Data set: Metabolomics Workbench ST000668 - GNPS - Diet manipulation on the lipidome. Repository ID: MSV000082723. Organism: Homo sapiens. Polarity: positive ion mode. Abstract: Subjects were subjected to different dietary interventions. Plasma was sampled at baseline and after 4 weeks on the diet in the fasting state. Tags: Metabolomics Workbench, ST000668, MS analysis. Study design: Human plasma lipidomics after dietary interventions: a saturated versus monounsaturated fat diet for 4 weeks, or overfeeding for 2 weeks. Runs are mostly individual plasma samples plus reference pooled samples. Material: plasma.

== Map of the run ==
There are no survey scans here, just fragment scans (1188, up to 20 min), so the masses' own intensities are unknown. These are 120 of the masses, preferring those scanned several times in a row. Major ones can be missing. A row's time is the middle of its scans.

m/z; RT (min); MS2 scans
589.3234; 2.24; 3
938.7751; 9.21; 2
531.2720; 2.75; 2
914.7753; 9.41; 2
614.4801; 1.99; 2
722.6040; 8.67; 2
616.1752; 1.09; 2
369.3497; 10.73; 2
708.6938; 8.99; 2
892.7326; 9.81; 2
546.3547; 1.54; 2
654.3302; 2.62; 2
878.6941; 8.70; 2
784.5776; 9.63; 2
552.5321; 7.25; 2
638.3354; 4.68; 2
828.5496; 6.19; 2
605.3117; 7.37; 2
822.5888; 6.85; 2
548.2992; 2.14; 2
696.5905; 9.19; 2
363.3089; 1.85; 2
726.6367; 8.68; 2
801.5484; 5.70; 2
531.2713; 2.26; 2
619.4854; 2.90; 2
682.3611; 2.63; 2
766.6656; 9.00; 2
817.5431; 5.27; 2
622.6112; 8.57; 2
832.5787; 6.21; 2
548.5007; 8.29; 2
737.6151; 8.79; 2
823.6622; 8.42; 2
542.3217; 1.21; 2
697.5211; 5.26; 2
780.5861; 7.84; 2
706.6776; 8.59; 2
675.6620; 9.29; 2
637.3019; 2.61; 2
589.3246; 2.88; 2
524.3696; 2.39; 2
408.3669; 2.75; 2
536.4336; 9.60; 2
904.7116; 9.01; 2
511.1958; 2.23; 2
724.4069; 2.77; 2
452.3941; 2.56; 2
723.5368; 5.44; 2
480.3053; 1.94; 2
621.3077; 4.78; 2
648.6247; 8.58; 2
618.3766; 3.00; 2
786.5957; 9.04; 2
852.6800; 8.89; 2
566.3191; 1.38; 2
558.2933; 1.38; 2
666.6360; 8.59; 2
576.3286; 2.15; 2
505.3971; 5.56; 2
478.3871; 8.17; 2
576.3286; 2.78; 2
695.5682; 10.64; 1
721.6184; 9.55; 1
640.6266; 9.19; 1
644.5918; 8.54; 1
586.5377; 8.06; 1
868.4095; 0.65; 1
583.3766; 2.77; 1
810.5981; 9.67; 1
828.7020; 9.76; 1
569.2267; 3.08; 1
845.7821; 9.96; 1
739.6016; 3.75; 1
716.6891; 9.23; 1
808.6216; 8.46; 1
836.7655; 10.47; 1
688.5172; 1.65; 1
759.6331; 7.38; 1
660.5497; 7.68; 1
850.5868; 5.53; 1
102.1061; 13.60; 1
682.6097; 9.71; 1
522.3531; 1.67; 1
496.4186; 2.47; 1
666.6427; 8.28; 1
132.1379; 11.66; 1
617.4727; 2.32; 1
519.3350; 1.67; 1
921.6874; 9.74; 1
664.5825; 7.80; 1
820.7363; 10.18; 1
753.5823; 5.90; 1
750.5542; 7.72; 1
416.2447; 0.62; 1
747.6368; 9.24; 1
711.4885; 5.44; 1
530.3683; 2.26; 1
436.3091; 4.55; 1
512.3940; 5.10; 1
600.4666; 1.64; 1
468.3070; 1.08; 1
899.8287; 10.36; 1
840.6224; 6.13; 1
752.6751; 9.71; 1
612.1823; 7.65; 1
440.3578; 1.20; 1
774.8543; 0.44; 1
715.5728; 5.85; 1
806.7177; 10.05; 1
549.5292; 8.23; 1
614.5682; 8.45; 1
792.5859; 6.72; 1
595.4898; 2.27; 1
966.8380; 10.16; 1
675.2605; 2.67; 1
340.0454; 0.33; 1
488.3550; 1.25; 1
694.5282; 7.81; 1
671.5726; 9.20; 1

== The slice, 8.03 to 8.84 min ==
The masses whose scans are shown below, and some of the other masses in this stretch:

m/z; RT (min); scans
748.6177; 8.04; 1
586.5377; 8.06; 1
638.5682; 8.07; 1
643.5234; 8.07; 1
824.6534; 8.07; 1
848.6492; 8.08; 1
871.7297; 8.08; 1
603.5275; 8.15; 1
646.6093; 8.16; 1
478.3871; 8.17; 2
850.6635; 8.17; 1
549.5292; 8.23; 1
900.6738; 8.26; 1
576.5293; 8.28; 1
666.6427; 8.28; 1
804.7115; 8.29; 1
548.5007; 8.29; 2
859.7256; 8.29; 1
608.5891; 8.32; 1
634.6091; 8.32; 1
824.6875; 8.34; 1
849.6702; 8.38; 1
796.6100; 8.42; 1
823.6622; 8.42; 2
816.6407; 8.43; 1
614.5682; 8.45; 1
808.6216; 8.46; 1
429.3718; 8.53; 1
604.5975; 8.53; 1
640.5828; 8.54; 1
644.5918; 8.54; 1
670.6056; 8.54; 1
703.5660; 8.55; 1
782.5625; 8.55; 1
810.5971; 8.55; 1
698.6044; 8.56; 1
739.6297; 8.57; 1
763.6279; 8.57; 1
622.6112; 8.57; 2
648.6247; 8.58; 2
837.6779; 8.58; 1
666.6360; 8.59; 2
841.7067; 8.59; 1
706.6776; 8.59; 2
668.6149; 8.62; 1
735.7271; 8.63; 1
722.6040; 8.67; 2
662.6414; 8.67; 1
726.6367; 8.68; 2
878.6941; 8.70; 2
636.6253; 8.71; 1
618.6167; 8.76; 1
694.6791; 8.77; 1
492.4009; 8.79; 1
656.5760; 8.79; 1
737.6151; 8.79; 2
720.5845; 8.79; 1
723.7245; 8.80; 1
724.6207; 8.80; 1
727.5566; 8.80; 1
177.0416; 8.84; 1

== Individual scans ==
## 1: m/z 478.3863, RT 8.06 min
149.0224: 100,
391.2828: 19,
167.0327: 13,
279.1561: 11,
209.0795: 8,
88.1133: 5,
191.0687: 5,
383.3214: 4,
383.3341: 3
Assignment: Best ion formula, uncertain: C29H52NO4+. Estimated probability 0.83.
Fragment ions:
- 149.0224 C8H5O3+
- 167.0327 C8H7O4+
- 191.0687 C11H11O3+
- 209.0795 C11H13O4+
- 391.2828 C24H39O4+ (C5H13N lost)

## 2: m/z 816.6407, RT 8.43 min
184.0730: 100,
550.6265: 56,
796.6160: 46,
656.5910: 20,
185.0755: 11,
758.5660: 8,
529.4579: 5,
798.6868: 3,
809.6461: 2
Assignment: Fragments are those of a phosphatidylcholine. Mass fits PC 38:1, C46H90NO8P, as [M+H]+.
Fragment ions:
- 184.0730 C5H15NO4P+
- 550.6265 C38H80N+
- 758.5660 C42H81NO8P+ (C4H10 lost)

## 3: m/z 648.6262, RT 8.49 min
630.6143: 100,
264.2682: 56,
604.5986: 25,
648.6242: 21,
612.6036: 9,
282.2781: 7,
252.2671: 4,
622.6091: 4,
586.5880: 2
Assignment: The fragments point to ceramide: Cer 18:1;O2/24:1, C42H81NO3, [M+H]+.
Fragment ions:
- 252.2671 C17H34N+
- 264.2682 C18H34N+
- 282.2781 C18H36NO+
- 604.5986 C40H78NO2+ (C2H4O lost)
- 612.6036 C42H78NO+ (2 H2O lost)
- 622.6091 C40H80NO3+ (C2H2 lost)
- 630.6143 C42H80NO2+ (H2O lost)
- 648.6242 precursor

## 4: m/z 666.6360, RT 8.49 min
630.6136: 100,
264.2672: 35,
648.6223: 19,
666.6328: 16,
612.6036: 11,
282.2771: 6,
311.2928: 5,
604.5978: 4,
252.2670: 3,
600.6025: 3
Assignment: The ion is C42H84NO4+. Estimated probability 1.00.
Fragment ions:
- 264.2672 C18H34N+
- 282.2771 C18H36NO+
- 311.2928 C20H39O2+
- 604.5978 C40H78NO2+ (C2H6O2 lost)
- 630.6136 C42H80NO2+ (2 H2O lost)
- 666.6328 precursor

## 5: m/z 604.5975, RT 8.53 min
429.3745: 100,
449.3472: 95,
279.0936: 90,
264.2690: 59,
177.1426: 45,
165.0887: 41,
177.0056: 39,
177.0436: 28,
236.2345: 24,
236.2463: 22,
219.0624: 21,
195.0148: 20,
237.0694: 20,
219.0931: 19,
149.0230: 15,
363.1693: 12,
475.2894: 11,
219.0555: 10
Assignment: Formula only (level 4): ion C40H78NO2+; adduct uncertain.
Fragment ions:
- 264.2690 C18H34N+

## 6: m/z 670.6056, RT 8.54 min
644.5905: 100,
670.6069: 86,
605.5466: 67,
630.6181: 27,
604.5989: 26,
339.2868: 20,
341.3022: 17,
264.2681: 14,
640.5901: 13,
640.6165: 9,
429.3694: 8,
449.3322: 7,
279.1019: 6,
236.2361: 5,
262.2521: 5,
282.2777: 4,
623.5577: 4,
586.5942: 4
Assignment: Comes out with scan 3, and together they fit one molecule, C42H81NO3, as [M+H]+ there and [M+Na]+ here. So this ion is probably C42H81NNaO3+.
Fragment ions:
- 262.2521 C18H32N+
- 264.2681 C18H34N+
- 282.2777 C18H36NO+
- 341.3022 C21H41O3+
- 429.3694 C27H50NaO2+
- 644.5905 C40H79NNaO3+ (C2H2 lost)
- 670.6069 precursor

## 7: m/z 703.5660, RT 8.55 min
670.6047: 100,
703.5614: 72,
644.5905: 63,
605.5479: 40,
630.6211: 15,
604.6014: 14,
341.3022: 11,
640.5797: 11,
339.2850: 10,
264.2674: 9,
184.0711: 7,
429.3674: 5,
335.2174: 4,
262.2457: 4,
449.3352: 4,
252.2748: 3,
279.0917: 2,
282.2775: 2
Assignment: Best ion formula, uncertain: C45H76NaO4+. Another ion of the same compound would help confirm this. Some main peaks are unassigned, so the spectrum may be mixed.

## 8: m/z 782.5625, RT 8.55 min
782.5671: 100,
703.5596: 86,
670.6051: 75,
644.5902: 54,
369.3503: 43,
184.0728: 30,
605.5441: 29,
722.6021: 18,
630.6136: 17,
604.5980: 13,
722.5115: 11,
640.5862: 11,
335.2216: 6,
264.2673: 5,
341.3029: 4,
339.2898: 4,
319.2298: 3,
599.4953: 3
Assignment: Best ion formula, uncertain: C44H81NO8P+. A better scan would help confirm this. Estimated probability 0.71.
Fragment ions:
- 184.0728 C5H15NO4P+
- 264.2673 C18H34N+
- 335.2216 C20H31O4+
- 339.2898 C21H39O3+
- 341.3029 C21H41O3+
- 369.3503 C27H45+
- 640.5862 C39H78NO5+
- 722.5115 C41H73NO7P+ (C3H8O lost)
- 782.5671 precursor

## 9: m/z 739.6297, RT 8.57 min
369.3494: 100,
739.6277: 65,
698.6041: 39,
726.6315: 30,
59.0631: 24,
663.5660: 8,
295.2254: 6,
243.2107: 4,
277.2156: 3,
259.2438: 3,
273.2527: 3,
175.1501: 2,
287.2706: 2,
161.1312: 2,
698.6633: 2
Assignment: Best ion formula, uncertain: C47H83N2O4+. Another ion of the same compound would help confirm this. Estimated probability 0.75.
Fragment ions:
- 295.2254 C18H31O3+
- 663.5660 C45H75O3+ (C2H8N2O lost)
- 698.6041 C45H80NO4+ (C2H3N lost)
- 739.6277 precursor

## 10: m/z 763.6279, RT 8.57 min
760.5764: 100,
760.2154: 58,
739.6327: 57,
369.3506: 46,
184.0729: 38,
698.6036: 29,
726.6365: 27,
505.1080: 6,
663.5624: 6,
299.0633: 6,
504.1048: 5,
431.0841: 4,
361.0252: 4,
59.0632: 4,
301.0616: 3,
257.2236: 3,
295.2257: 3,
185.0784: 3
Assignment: Best ion formula, uncertain: C42H88N2O7P+.

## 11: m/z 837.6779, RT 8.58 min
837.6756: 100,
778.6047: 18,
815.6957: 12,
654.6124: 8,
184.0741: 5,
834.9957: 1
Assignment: Probably SM 42:1;O2, C47H95N2O6P, as [M+Na]+. Estimated probability 0.82.
Fragment ions:
- 778.6047 C44H86NNaO6P+ (C3H9N lost)
- 837.6756 precursor

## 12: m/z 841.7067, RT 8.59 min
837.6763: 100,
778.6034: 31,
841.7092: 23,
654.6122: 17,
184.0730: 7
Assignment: Best ion formula, uncertain: C49H98N2O6P+. A better scan would help confirm this. Some main peaks are unassigned, so the spectrum may be mixed.

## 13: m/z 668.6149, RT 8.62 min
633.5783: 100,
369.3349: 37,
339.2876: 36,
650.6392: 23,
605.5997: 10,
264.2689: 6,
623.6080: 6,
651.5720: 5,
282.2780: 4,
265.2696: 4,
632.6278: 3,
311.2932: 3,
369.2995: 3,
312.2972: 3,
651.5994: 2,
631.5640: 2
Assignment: Lipid: DG 18:1_20:0 (C41H78O5, [M+NH4]+).
Fragment ions:
- 264.2689 C18H34N+
- 282.2780 C18H36NO+
- 339.2876 C21H39O3+
- 369.3349 C23H45O3+
- 633.5783 C41H77O4+ (H2O + NH3 lost)

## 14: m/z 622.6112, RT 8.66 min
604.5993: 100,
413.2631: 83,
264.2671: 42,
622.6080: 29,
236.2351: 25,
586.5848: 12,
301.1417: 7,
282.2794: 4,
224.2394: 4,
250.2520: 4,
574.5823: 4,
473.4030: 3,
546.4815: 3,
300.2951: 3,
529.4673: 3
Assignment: Fragments are those of a ceramide. Mass fits Cer 40:1;O2, C40H79NO3, as [M+H]+.
Fragment ions:
- 236.2351 C16H30N+
- 250.2520 C17H32N+
- 264.2671 C18H34N+
- 282.2794 C18H36NO+
- 604.5993 C40H78NO2+ (H2O lost)
- 622.6080 precursor

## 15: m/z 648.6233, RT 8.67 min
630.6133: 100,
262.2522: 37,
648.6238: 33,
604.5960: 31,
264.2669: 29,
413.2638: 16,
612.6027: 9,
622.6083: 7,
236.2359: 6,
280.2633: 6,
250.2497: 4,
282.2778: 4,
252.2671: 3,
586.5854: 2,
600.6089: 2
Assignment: A weak lead: Cer 42:2;O2, C42H81NO3, [M+H]+. Estimated probability 0.52.
Fragment ions:
- 236.2359 C16H30N+
- 262.2522 C18H32N+
- 264.2669 C18H34N+
- 280.2633 C18H34NO+
- 612.6027 C42H78NO+ (2 H2O lost)
- 622.6083 C40H80NO3+ (C2H2 lost)
- 630.6133 C42H80NO2+ (H2O lost)
- 648.6238 precursor

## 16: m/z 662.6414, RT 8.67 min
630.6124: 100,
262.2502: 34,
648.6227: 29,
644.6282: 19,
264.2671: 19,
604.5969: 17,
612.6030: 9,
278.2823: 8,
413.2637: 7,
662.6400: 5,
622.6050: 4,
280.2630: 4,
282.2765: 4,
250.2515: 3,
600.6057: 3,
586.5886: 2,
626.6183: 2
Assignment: The ion is C43H84NO3+. A better scan would help confirm this.

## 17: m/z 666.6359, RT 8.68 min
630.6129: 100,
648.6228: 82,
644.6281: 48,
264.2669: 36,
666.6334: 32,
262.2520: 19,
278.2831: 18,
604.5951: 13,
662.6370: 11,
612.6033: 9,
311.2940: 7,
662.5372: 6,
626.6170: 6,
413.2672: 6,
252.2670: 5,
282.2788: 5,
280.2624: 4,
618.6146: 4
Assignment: The ion is C42H84NO4+. Estimated probability 1.00.
Fragment ions:
- 252.2670 C17H34N+
- 262.2520 C18H32N+
- 264.2669 C18H34N+
- 278.2831 C19H36N+
- 280.2624 C18H34NO+
- 282.2788 C18H36NO+
- 311.2940 C20H39O2+
- 618.6146 C41H80NO2+ (CH4O2 lost)
- 630.6129 C42H80NO2+ (2 H2O lost)
- 666.6334 precursor

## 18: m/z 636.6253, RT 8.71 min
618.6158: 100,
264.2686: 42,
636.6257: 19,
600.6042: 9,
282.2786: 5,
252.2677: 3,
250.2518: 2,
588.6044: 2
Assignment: [M+H]+ of Cer 18:1;O2/23:0, C41H81NO3 (rule-based lipid annotation). Double-bond positions are not determined.
Fragment ions:
- 264.2686 C18H34N+
- 282.2786 C18H36NO+
- 600.6042 C41H78NO+ (2 H2O lost)
- 618.6158 C41H80NO2+ (H2O lost)
- 636.6257 precursor

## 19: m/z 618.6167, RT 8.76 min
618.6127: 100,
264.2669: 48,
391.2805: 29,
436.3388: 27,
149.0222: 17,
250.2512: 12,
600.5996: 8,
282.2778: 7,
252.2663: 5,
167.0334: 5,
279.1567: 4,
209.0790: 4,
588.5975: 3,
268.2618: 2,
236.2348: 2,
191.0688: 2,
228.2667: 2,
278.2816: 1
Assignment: Elutes with scan 18, and the two masses fit one molecule, C41H81NO3, as [M+H]+ there and [M+H-H2O]+ here. The ion is then C41H80NO2+.

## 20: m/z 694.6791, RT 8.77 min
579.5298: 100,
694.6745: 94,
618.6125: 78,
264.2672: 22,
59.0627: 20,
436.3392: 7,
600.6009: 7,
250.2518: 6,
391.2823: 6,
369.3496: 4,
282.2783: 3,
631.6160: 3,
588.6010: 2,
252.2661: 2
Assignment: Likely inorganic or metal-containing ion. A better scan would help confirm this. Estimated probability 0.78.

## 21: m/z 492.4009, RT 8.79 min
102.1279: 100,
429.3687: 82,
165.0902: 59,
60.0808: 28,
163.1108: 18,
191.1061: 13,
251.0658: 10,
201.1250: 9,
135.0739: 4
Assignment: Best ion formula, uncertain: C30H54NO4+. A better scan would help confirm this. Estimated probability 0.71.
Fragment ions:
- 60.0808 C3H10N+
- 102.1279 C6H16N+
- 163.1108 C11H15O+
- 165.0902 C10H13O2+
- 191.1061 C12H15O2+
- 429.3687 C29H49O2+ (CH5NO2 lost)

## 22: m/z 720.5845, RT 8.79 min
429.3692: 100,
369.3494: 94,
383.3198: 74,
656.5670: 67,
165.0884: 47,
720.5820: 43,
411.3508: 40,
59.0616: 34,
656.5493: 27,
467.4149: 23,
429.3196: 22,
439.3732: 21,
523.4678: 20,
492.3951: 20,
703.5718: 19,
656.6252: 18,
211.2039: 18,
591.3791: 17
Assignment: Best ion formula, uncertain: C47H78NO4+. A better scan would help confirm this. Estimated probability 0.52.
Fragment ions:
- 211.2039 C14H27O+
- 369.3494 C27H45+
- 383.3198 C26H41NO+•
- 411.3508 C28H45NO+•
- 429.3692 C29H49O2+
- 492.3951 C34H52O2+•
- 523.4678 C33H63O4+
- 656.5493 C46H72O2+•

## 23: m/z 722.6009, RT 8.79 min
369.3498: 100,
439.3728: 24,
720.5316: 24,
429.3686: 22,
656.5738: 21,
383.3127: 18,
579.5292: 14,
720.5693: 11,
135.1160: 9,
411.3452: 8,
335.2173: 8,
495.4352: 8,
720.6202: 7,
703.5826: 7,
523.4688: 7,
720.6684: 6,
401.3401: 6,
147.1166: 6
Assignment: Best ion formula, uncertain: C47H80NO4+. Estimated probability 0.89. Class: Steroids and steroid derivatives. A better scan would help confirm this.
Fragment ions:
- 135.1160 C10H15+
- 147.1166 C11H15+
- 369.3498 C27H45+
- 383.3127 C23H43O4+
- 401.3401 C27H45O2+
- 411.3452 C25H47O4+
- 523.4688 C33H63O4+
- 656.5738 C46H74NO+

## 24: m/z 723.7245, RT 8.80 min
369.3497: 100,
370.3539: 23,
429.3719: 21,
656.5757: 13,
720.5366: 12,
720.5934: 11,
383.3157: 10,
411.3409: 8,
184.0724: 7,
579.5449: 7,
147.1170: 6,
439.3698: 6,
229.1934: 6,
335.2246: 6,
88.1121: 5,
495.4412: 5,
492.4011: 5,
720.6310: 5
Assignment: Low-mass fragments fit 147.1170 C11H15+, 88.1121 C5H14N+. Tentative formulas, best first: C47H95O4+, score 0.10. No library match.

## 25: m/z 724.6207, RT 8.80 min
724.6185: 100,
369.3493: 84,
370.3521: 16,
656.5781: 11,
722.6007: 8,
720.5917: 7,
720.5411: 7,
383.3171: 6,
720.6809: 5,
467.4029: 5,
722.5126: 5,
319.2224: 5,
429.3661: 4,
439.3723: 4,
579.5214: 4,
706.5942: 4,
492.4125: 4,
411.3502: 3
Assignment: A weak lead: CE 20:3;O2, C47H78O4, [M+NH4]+. Estimated probability 0.64.
Fragment ions:
- 369.3493 C27H45+
- 656.5781 C46H74NO+
- 724.6185 precursor

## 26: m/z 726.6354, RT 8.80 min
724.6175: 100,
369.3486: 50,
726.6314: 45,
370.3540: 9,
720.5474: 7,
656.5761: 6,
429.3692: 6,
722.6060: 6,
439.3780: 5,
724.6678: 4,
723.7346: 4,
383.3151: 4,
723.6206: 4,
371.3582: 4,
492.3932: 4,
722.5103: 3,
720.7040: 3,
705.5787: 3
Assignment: Best ion formula, uncertain: C47H84NO4+.

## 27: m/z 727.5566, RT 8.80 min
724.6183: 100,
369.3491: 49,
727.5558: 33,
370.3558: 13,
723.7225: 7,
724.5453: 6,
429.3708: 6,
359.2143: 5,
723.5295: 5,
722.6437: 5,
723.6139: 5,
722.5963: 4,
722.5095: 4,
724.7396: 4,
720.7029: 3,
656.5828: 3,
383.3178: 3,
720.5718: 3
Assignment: Best ion formula, uncertain: C47H76NaO4+. Another ion of the same compound would help confirm this.

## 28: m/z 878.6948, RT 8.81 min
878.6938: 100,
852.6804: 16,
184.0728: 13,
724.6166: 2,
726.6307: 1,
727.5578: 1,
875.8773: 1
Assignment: Level 3: PC O-44:5 | C52H96NO7P | [M+H]+. Only the total of carbons and double bonds is known.
Fragment ions:
- 184.0728 C5H15NO4P+
- 724.6166 C40H87NO7P+
- 727.5578 C42H80O7P+
- 852.6804 C50H95NO7P+ (C2H2 lost)
- 878.6938 precursor

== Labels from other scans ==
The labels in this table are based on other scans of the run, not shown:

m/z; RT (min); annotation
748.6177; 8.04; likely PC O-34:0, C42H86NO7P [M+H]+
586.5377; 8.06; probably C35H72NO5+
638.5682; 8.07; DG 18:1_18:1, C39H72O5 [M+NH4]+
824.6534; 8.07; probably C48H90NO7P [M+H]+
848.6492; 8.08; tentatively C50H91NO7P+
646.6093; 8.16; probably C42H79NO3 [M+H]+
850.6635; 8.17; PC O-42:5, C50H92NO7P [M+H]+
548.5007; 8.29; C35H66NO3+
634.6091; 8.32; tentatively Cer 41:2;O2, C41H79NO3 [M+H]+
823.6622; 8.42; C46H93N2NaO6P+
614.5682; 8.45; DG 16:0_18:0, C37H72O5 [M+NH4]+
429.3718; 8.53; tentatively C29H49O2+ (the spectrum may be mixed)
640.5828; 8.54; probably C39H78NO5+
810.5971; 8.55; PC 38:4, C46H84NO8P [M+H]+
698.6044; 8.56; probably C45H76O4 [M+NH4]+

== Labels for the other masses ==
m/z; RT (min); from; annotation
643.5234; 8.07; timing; probably [M+Na]+ of the molecule that gives 638.5682 (DG 18:1_18:1)
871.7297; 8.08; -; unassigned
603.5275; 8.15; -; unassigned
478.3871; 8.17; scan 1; tentatively C29H52NO4+
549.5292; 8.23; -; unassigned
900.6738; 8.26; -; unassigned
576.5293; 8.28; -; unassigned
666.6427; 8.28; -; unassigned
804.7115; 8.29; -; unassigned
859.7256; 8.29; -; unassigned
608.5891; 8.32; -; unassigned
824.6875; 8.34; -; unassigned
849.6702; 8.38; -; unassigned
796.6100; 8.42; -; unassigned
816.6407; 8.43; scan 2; PC 38:1, C46H90NO8P [M+H]+
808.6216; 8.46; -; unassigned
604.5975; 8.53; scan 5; C40H78NO2+
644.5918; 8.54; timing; probably [M+Na]+ of the molecule that gives 622.6112 (Cer 40:1;O2)
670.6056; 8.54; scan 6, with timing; probably [M+Na]+ of the molecule that gives 648.6247 (Cer 18:1;O2/24:1)
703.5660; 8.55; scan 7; tentatively C45H76NaO4+ (the spectrum may be mixed)
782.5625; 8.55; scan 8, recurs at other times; tentatively C44H81NO8P+ (perhaps background, or a peak's tail)
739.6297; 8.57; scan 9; tentatively C47H83N2O4+
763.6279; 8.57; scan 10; tentatively C42H88N2O7P+
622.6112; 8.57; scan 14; Cer 40:1;O2, C40H79NO3 [M+H]+
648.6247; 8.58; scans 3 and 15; Cer 18:1;O2/24:1, C42H81NO3 [M+H]+
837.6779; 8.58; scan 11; likely SM 42:1;O2, C47H95N2O6P [M+Na]+
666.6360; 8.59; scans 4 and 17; C42H84NO4+
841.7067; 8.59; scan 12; tentatively C49H98N2O6P+ (the spectrum may be mixed)
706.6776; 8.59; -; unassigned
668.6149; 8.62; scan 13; DG 18:1_20:0, C41H78O5 [M+NH4]+
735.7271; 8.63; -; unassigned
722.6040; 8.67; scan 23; tentatively C47H80NO4+
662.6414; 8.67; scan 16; probably C43H84NO3+
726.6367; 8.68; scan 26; tentatively C47H84NO4+
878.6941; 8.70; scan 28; PC O-44:5, C52H96NO7P [M+H]+
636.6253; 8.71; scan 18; Cer 18:1;O2/23:0, C41H81NO3 [M+H]+
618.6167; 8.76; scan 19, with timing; probably [M+H-H2O]+ of the molecule that gives 636.6253 (Cer 18:1;O2/23:0)
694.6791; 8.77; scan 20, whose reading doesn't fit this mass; unassigned
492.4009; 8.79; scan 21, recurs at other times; tentatively C30H54NO4+ (perhaps background, or a peak's tail)
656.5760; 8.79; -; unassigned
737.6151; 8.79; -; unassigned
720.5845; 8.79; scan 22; tentatively C47H78NO4+
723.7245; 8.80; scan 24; unassigned
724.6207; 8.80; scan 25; tentatively CE 20:3;O2, C47H78O4 [M+NH4]+
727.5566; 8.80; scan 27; tentatively C47H76NaO4+
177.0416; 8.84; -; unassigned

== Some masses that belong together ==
- At 8.07 min, 2 masses probably come from one molecule, DG 18:1_18:1 (C39H72O5): 638.5682 [M+NH4]+ and 643.5234 [M+Na]+.
- At 8.57 min, 2 masses probably come from one molecule, Cer 40:1;O2 (C40H79NO3): 622.6112 [M+H]+ and 644.5918 [M+Na]+.
- At 8.58 min, 2 masses probably come from one molecule, Cer 18:1;O2/24:1 (C42H81NO3): 648.6247 [M+H]+ and 670.6056 [M+Na]+.
- At 8.71 min, 2 masses probably come from one molecule, Cer 18:1;O2/23:0 (C41H81NO3): 636.6253 [M+H]+ and 618.6167 [M+H-H2O]+.